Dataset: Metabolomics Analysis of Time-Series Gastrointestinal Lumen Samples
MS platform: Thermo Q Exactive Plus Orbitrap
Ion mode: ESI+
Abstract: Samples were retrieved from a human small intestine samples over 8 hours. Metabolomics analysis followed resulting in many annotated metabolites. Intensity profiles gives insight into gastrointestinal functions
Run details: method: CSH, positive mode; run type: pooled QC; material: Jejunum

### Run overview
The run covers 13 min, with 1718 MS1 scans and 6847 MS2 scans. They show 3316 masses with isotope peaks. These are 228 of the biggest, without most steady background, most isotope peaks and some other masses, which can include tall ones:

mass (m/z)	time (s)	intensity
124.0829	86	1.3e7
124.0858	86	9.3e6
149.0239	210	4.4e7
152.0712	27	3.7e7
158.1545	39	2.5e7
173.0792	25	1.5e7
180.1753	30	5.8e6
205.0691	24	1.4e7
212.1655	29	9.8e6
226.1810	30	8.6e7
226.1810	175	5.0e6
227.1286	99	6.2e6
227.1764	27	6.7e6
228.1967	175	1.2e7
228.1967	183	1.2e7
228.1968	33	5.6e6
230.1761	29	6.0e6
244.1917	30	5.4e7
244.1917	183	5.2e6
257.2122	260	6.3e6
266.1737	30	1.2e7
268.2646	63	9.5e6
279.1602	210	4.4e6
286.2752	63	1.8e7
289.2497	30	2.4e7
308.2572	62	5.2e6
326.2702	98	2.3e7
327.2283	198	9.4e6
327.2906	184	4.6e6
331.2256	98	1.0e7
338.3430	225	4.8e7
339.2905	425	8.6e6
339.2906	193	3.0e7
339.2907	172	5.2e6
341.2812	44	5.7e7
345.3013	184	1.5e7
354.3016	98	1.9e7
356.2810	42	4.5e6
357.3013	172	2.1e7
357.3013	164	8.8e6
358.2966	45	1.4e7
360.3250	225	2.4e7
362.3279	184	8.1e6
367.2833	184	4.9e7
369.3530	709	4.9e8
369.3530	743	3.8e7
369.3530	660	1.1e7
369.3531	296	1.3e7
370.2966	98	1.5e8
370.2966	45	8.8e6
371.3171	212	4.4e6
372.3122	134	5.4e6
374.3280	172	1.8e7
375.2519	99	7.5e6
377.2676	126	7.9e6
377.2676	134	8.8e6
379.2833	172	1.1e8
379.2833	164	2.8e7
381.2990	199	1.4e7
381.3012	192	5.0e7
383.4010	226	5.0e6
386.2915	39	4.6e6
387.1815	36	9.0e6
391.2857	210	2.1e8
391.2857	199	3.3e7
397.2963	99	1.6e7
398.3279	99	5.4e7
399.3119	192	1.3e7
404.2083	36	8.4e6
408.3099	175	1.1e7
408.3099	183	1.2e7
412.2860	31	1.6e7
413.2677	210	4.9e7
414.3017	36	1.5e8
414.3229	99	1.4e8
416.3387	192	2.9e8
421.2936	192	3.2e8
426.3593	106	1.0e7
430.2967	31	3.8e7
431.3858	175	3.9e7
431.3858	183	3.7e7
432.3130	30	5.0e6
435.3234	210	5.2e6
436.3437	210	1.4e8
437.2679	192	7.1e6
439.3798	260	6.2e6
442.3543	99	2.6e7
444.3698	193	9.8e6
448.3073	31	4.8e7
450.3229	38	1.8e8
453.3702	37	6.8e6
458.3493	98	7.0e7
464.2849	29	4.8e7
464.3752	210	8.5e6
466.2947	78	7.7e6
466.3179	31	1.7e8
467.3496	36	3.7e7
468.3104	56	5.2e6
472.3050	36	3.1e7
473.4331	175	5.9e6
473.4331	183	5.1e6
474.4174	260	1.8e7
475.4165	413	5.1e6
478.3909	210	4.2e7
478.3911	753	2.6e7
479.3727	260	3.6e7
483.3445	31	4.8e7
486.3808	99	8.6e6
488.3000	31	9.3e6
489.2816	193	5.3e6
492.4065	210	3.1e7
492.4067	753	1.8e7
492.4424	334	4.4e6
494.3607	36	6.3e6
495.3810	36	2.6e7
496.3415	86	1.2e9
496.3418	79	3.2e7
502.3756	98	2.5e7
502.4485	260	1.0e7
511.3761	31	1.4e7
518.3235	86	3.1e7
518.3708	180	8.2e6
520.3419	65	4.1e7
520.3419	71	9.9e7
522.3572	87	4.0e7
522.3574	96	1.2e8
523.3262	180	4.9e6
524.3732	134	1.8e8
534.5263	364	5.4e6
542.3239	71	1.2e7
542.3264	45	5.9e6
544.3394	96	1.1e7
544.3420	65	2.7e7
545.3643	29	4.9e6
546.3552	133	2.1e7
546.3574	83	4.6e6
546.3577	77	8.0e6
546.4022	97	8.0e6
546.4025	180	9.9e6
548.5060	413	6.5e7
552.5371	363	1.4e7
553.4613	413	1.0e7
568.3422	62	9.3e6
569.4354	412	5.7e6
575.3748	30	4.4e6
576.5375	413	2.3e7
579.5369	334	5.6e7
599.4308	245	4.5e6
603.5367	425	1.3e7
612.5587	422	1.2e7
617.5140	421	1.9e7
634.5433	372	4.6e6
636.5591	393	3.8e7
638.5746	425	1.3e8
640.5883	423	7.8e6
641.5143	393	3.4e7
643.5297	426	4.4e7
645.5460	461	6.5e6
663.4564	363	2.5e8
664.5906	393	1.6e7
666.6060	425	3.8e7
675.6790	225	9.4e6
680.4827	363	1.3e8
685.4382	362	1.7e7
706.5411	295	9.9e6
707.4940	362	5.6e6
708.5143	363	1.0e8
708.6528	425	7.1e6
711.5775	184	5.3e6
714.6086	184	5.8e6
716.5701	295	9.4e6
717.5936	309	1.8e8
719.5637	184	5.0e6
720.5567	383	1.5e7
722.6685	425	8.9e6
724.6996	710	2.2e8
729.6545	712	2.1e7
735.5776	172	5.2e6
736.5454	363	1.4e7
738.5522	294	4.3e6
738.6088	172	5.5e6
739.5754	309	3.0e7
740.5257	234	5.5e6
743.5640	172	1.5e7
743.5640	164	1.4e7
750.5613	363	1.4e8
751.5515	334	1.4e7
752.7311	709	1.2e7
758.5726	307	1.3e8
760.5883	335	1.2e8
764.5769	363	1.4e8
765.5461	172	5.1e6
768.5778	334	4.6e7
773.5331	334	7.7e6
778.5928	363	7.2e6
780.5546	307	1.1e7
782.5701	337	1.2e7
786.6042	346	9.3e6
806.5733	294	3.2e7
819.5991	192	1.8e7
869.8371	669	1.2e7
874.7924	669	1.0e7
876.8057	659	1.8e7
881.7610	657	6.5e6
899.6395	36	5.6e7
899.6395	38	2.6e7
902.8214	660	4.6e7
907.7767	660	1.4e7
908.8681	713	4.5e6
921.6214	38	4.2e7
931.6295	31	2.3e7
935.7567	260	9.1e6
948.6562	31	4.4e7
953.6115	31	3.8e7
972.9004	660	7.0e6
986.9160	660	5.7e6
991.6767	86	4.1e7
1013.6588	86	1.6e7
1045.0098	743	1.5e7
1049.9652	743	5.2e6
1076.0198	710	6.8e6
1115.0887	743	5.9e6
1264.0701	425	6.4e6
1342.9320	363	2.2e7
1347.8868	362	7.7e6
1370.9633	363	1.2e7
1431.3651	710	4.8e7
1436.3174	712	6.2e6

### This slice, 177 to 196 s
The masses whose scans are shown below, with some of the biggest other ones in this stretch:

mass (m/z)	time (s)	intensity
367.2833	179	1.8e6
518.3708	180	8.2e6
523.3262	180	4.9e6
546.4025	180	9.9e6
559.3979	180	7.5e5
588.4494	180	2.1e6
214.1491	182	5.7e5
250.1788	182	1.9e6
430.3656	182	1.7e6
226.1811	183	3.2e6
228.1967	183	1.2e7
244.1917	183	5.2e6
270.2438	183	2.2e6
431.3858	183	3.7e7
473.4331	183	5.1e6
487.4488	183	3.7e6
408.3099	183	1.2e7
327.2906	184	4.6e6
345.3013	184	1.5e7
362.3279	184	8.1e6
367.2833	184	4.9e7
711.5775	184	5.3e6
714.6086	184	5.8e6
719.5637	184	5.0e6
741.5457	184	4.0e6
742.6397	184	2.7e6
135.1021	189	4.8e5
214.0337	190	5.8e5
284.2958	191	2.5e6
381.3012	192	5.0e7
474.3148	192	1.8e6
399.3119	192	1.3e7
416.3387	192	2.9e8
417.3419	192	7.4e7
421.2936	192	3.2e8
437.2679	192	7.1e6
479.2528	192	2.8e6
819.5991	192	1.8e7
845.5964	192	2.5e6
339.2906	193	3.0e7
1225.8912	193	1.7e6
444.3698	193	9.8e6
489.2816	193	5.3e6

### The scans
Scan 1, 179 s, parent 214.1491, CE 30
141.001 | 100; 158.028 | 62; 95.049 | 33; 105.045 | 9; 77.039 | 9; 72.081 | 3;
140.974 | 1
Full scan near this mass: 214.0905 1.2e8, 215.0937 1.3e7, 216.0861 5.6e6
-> Unknown. The spectrum may be mixed.

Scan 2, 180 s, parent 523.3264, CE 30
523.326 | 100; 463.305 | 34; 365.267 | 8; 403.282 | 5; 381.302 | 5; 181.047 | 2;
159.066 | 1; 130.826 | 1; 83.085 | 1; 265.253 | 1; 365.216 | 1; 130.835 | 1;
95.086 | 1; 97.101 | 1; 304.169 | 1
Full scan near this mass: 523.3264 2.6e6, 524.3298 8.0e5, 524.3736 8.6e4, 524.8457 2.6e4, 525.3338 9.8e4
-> Ion C27H48NaO8+, likely [M+Na]+ of C27H48O8; structure open. Confidence 1.00.
Fragment ions: 523.326: precursor; 463.305: C25H44NaO6+ (loss of C2H4O2); 381.302: C23H41O4+; 365.267: C20H38NaO4+; 181.047: C7H10NaO4+; 159.066: C7H11O4+

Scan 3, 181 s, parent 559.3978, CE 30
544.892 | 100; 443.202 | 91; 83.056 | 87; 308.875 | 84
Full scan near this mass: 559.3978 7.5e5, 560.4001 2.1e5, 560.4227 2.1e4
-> The ion is C29H55N2O8+. Another ion of the same compound would help confirm this. Some main peaks are unassigned, so the spectrum may be mixed.

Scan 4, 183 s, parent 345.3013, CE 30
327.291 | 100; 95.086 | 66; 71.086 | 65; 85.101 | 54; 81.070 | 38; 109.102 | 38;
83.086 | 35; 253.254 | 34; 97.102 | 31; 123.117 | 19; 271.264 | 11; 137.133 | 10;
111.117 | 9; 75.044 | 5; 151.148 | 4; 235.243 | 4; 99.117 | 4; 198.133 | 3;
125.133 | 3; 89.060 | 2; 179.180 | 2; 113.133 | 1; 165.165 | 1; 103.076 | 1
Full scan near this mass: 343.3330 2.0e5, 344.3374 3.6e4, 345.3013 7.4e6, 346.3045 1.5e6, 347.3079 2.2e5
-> Probably MG 17:0, C20H40O4, as [M+H]+. Confidence 0.76.
Fragment ions: 327.291: C20H39O3+ (loss of H2O); 271.264: C17H35O2+ (loss of C3H6O2); 253.254: C17H33O+ (loss of C3H8O3); 235.243: C17H31+; 151.148: C11H19+; 137.133: C10H17+; 123.117: C9H15+; 111.117: C8H15+; 109.102: C8H13+; 99.117: C7H15+; 97.102: C7H13+; 95.086: C7H11+; 85.101: C6H13+; 83.086: C6H11+; 81.070: C6H9+; 75.044: C3H7O2+; 71.086: C5H11+

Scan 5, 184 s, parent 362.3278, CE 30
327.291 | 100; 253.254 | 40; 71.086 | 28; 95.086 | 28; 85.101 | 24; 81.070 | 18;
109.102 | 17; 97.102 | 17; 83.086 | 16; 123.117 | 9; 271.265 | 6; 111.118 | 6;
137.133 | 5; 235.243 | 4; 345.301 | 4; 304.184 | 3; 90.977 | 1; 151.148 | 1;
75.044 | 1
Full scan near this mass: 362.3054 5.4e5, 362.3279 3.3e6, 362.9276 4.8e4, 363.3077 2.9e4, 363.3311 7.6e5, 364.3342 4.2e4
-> Elutes with scan 4, and the two masses fit one molecule, C20H40O4, as [M+H]+ there and [M+NH4]+ here. Probably MG 17:0, C20H40O4, as [M+NH4]+. Confidence 0.79.
Fragment ions: 327.291: C20H39O3+ (loss of H2O + NH3); 253.254: C17H33O+; 235.243: C17H31+; 137.133: C10H17+; 123.117: C9H15+; 111.118: C8H15+; 109.102: C8H13+; 97.102: C7H13+; 95.086: C7H11+; 85.101: C6H13+; 83.086: C6H11+; 81.070: C6H9+; 71.086: C5H11+

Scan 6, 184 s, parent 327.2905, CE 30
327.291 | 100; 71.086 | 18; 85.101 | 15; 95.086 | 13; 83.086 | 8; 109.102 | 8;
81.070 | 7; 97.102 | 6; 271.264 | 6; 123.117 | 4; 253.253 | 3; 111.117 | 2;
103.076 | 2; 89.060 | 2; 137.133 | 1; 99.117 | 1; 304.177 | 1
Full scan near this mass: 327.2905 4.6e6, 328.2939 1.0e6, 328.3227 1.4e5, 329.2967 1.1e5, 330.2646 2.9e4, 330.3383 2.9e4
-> Elutes with scan 4, and together they fit one molecule, C20H40O4, as [M+H]+ there and [M+H-H2O]+ here. The ion is then C20H39O3+.
Fragment ions: 327.291: precursor; 271.264: C17H35O2+ (loss of C3H4O); 253.253: C17H33O+ (loss of C3H6O2); 137.133: C10H17+; 123.117: C9H15+; 111.117: C8H15+; 109.102: C8H13+; 103.076: C5H11O2+; 99.117: C7H15+; 97.102: C7H13+; 95.086: C7H11+; 85.101: C6H13+; 83.086: C6H11+; 81.070: C6H9+; 71.086: C5H11+

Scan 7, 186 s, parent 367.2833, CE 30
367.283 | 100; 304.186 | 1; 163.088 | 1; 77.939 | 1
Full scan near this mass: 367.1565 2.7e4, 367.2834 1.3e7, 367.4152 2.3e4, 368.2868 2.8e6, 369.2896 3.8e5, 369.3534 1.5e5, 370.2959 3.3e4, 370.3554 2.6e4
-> Comes out with scan 4, and the two masses fit one molecule, C20H40O4, as [M+H]+ there and [M+Na]+ here. So this ion is probably C20H40NaO4+.

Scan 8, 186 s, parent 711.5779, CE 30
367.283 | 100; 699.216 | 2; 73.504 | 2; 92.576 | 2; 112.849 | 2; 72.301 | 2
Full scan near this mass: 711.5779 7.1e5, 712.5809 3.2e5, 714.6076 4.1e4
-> Comes out with scan 4, and together they fit one molecule, C20H40O4, as [M+H]+ there and [2M+Na]+ here. So this ion is probably C40H80NaO8+.
Fragment ions: 367.283: C20H40NaO4+

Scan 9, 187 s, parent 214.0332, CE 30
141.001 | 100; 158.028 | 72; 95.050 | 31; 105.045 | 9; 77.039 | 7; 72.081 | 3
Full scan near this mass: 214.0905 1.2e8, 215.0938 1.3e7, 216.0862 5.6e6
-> Unassigned. The spectrum may be mixed.

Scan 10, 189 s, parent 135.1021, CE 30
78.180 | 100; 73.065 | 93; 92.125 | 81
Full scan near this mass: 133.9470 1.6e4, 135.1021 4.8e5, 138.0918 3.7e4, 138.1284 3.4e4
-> The ion is C6H15O3+. This scan alone may not settle the call. Some main peaks are unassigned, so the spectrum may be mixed.

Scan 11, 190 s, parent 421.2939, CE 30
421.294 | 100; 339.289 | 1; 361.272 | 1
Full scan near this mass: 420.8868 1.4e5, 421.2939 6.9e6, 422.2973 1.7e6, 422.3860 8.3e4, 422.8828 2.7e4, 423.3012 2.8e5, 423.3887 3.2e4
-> Ion formula probably C23H42NaO5+.
Fragment ions: 421.294: precursor; 361.272: C21H38NaO3+ (loss of C2H4O2); 339.289: C19H40NaO3+ (loss of C4H2O2)

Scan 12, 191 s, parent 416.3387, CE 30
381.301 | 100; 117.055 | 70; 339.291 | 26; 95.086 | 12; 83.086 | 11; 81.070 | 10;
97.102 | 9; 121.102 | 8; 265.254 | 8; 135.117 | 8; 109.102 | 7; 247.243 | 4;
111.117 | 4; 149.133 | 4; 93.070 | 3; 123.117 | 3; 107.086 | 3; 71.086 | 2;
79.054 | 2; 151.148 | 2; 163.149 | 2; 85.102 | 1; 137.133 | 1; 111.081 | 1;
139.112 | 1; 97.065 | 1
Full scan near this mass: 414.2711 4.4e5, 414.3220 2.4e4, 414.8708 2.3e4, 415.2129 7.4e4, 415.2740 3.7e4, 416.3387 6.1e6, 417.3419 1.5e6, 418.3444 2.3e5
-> Appears at about the same time as scan 11, and together they fit one molecule, C23H42O5, as [M+Na]+ there and [M+NH4]+ here. That would make the ion C23H46NO5+.
Fragment ions: 381.301: C23H41O4+ (loss of H2O + NH3); 339.291: C21H39O3+ (loss of C2H7NO2); 265.254: C18H33O+; 135.117: C10H15+; 121.102: C9H13+; 117.055: C5H9O3+; 111.117: C8H15+; 109.102: C8H13+; 97.102: C7H13+; 95.086: C7H11+; 83.086: C6H11+; 81.070: C6H9+

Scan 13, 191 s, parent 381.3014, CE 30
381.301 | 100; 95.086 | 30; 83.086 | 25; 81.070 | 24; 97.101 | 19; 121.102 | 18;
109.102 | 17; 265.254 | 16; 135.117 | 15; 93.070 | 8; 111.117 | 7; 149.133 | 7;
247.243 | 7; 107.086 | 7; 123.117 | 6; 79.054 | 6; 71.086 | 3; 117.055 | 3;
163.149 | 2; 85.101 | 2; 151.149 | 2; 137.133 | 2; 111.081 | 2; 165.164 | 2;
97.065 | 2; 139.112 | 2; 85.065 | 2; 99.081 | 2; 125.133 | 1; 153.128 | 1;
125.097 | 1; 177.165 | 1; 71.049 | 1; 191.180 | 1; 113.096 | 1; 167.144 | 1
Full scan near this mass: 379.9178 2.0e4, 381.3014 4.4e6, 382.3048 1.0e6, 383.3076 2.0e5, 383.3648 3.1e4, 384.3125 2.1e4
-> The ion is C23H41O4+. Confidence 1.00. Likely class: Glycerolipids.
Fragment ions: 381.301: precursor; 265.254: C18H33O+; 247.243: C18H31+; 177.165: C13H21+; 165.164: C12H21+; 163.149: C12H19+; 153.128: C10H17O+; 151.149: C11H19+; 149.133: C11H17+; 139.112: C9H15O+; 137.133: C10H17+; 135.117: C10H15+; 125.133: C9H17+; 125.097: C8H13O+; 123.117: C9H15+; 121.102: C9H13+; 117.055: C5H9O3+; 111.117: C8H15+; 111.081: C7H11O+; 109.102: C8H13+; 107.086: C8H11+; 99.081: C6H11O+; 97.101: C7H13+; 97.065: C6H9O+; 95.086: C7H11+; 93.070: C7H9+; 85.101: C6H13+; 85.065: C5H9O+; 83.086: C6H11+; 81.070: C6H9+; 79.054: C6H7+; 71.086: C5H11+

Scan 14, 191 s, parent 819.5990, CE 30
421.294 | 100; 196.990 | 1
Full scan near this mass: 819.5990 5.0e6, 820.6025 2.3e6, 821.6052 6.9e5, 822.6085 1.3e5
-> Elutes with scan 11, and together they fit one molecule, C23H42O5, as [M+Na]+ there and [2M+Na]+ here. The ion is then C46H84NaO10+.
Fragment ions: 421.294: C23H42NaO5+

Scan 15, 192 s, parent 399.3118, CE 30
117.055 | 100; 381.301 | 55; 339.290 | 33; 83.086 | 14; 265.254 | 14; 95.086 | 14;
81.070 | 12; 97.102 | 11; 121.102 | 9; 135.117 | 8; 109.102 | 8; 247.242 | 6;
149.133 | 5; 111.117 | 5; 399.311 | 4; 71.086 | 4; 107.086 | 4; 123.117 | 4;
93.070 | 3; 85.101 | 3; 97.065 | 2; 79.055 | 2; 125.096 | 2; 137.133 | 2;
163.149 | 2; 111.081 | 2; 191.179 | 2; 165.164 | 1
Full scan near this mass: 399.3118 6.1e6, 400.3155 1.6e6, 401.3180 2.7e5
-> Comes out with scan 11, and the two masses fit one molecule, C23H42O5, as [M+Na]+ there and [M+H]+ here. That would make the ion C23H43O5+.
Fragment ions: 399.311: precursor; 381.301: C23H41O4+ (loss of H2O); 339.290: C21H39O3+ (loss of C2H4O2); 265.254: C18H33O+; 247.242: C18H31+; 149.133: C11H17+; 135.117: C10H15+; 121.102: C9H13+; 117.055: C5H9O3+; 111.117: C8H15+; 109.102: C8H13+; 97.102: C7H13+; 95.086: C7H11+; 83.086: C6H11+; 81.070: C6H9+

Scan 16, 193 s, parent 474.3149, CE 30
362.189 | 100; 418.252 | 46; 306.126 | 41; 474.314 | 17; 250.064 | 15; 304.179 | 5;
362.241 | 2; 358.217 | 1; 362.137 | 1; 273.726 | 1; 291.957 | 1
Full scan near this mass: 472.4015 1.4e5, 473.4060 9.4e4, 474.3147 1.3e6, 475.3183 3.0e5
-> Ion formula probably C28H45NO3P+. Confidence 0.72. Likely class: Benzene and substituted derivatives.
Candidates for C28H44NO3P [M+H]+, with the chance of each: CC(C)(C)c1ccc(OP(N)(=O)Oc2ccc(C(C)(C)C)cc2C(C)(C)C)c(C(C)(C)C)c1 (in silico): 18%; not listed: 82%
Fragment ions: 474.314: precursor; 418.252: C24H37NO3P+ (loss of C4H8); 362.189: C20H29NO3P+; 306.126: C16H21NO3P+; 250.064: C12H13NO3P+

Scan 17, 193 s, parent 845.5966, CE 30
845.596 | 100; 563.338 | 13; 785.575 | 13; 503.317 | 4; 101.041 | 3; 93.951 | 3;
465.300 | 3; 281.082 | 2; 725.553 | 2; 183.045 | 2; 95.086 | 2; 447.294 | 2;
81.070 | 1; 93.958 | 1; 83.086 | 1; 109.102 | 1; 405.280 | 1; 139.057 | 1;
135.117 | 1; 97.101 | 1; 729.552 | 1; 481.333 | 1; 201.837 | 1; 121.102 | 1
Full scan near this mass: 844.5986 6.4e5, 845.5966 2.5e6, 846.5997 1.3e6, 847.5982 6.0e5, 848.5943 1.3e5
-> Mass differences fit C2H4O2 to 785.575. Low-mass fragments fit 109.102 C8H13+, 95.086 C7H11+, 83.086 C6H11+, 81.070 C6H9+.

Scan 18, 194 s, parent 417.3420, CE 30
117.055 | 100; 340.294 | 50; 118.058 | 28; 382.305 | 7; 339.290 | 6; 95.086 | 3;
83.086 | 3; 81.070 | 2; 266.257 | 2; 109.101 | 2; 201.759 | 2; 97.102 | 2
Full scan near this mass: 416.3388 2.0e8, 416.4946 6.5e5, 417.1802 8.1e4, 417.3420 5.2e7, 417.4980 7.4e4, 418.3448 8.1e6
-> Ion formula probably C23H46NO5+.

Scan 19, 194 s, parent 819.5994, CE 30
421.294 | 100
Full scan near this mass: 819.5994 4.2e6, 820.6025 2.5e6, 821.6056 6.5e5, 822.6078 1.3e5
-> Appears at about the same time as scan 11, and together they fit one molecule, C23H42O5, as [M+Na]+ there and [2M+Na]+ here. So this ion is probably C46H84NaO10+.
Fragment ions: 421.294: C23H42NaO5+

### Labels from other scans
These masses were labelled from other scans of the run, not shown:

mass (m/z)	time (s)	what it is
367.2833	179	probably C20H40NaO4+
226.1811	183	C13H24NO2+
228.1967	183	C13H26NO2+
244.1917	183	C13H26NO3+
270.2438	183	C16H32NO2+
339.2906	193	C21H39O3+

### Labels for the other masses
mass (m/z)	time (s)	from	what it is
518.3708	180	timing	probably [M+NH4]+ of the molecule that gives 523.3262 (C27H48O8)
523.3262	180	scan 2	probably C27H48O8 [M+Na]+
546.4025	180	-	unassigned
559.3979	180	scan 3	probably C29H55N2O8+ (the spectrum may be mixed)
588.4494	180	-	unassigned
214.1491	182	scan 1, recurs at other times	unassigned (perhaps background, or a peak's tail)
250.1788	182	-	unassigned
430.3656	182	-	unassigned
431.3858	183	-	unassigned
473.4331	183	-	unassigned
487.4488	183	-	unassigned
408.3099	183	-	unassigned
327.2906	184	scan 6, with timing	probably [M+H-H2O]+ of the molecule that gives 345.3013 (likely MG 17:0)
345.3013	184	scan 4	likely MG 17:0, C20H40O4 [M+H]+
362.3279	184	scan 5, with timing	probably [M+NH4]+ of the molecule that gives 345.3013 (likely MG 17:0)
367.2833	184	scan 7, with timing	probably [M+Na]+ of the molecule that gives 345.3013 (likely MG 17:0)
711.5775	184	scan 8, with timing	probably [2M+Na]+ of the molecule that gives 345.3013 (likely MG 17:0)
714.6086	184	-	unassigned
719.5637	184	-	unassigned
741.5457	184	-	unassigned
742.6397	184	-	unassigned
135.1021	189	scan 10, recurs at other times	probably C6H15O3+ (the spectrum may be mixed) (perhaps background, or a peak's tail)
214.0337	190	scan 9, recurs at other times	unassigned (perhaps background, or a peak's tail)
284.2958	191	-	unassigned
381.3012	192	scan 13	C23H41O4+
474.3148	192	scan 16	tentatively C28H45NO3P+
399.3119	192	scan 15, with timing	probably [M+H]+ of the molecule that gives 421.2936 (tentatively C23H42O5)
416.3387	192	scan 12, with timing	probably [M+NH4]+ of the molecule that gives 421.2936 (tentatively C23H42O5)
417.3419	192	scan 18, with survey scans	probably an isotope peak of 416.3387
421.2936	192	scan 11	tentatively C23H42NaO5+, which with 399.3119, 416.3387, 437.2679 and 819.5991 fits [M+Na]+ of C23H42O5
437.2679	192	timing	probably [M+K]+ of the molecule that gives 421.2936 (tentatively C23H42O5)
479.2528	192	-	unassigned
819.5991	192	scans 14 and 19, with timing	probably [2M+Na]+ of the molecule that gives 421.2936 (tentatively C23H42O5)
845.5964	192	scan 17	unassigned
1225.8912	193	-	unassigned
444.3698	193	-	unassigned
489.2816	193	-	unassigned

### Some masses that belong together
- At 180 s, 2 masses probably come from one molecule, C27H48O8: 523.3262 [M+Na]+ and 518.3708 [M+NH4]+.
- At 184 s, 5 masses probably come from one molecule, likely MG 17:0 (C20H40O4): 345.3013 [M+H]+, 367.2833 [M+Na]+, 362.3279 [M+NH4]+, 327.2906 [M+H-H2O]+ and 711.5775 [2M+Na]+.
- At 192 s, 5 masses probably come from one molecule, C23H42O5: 421.2936 [M+Na]+, 399.3119 [M+H]+, 416.3387 [M+NH4]+, 437.2679 [M+K]+ and 819.5991 [2M+Na]+.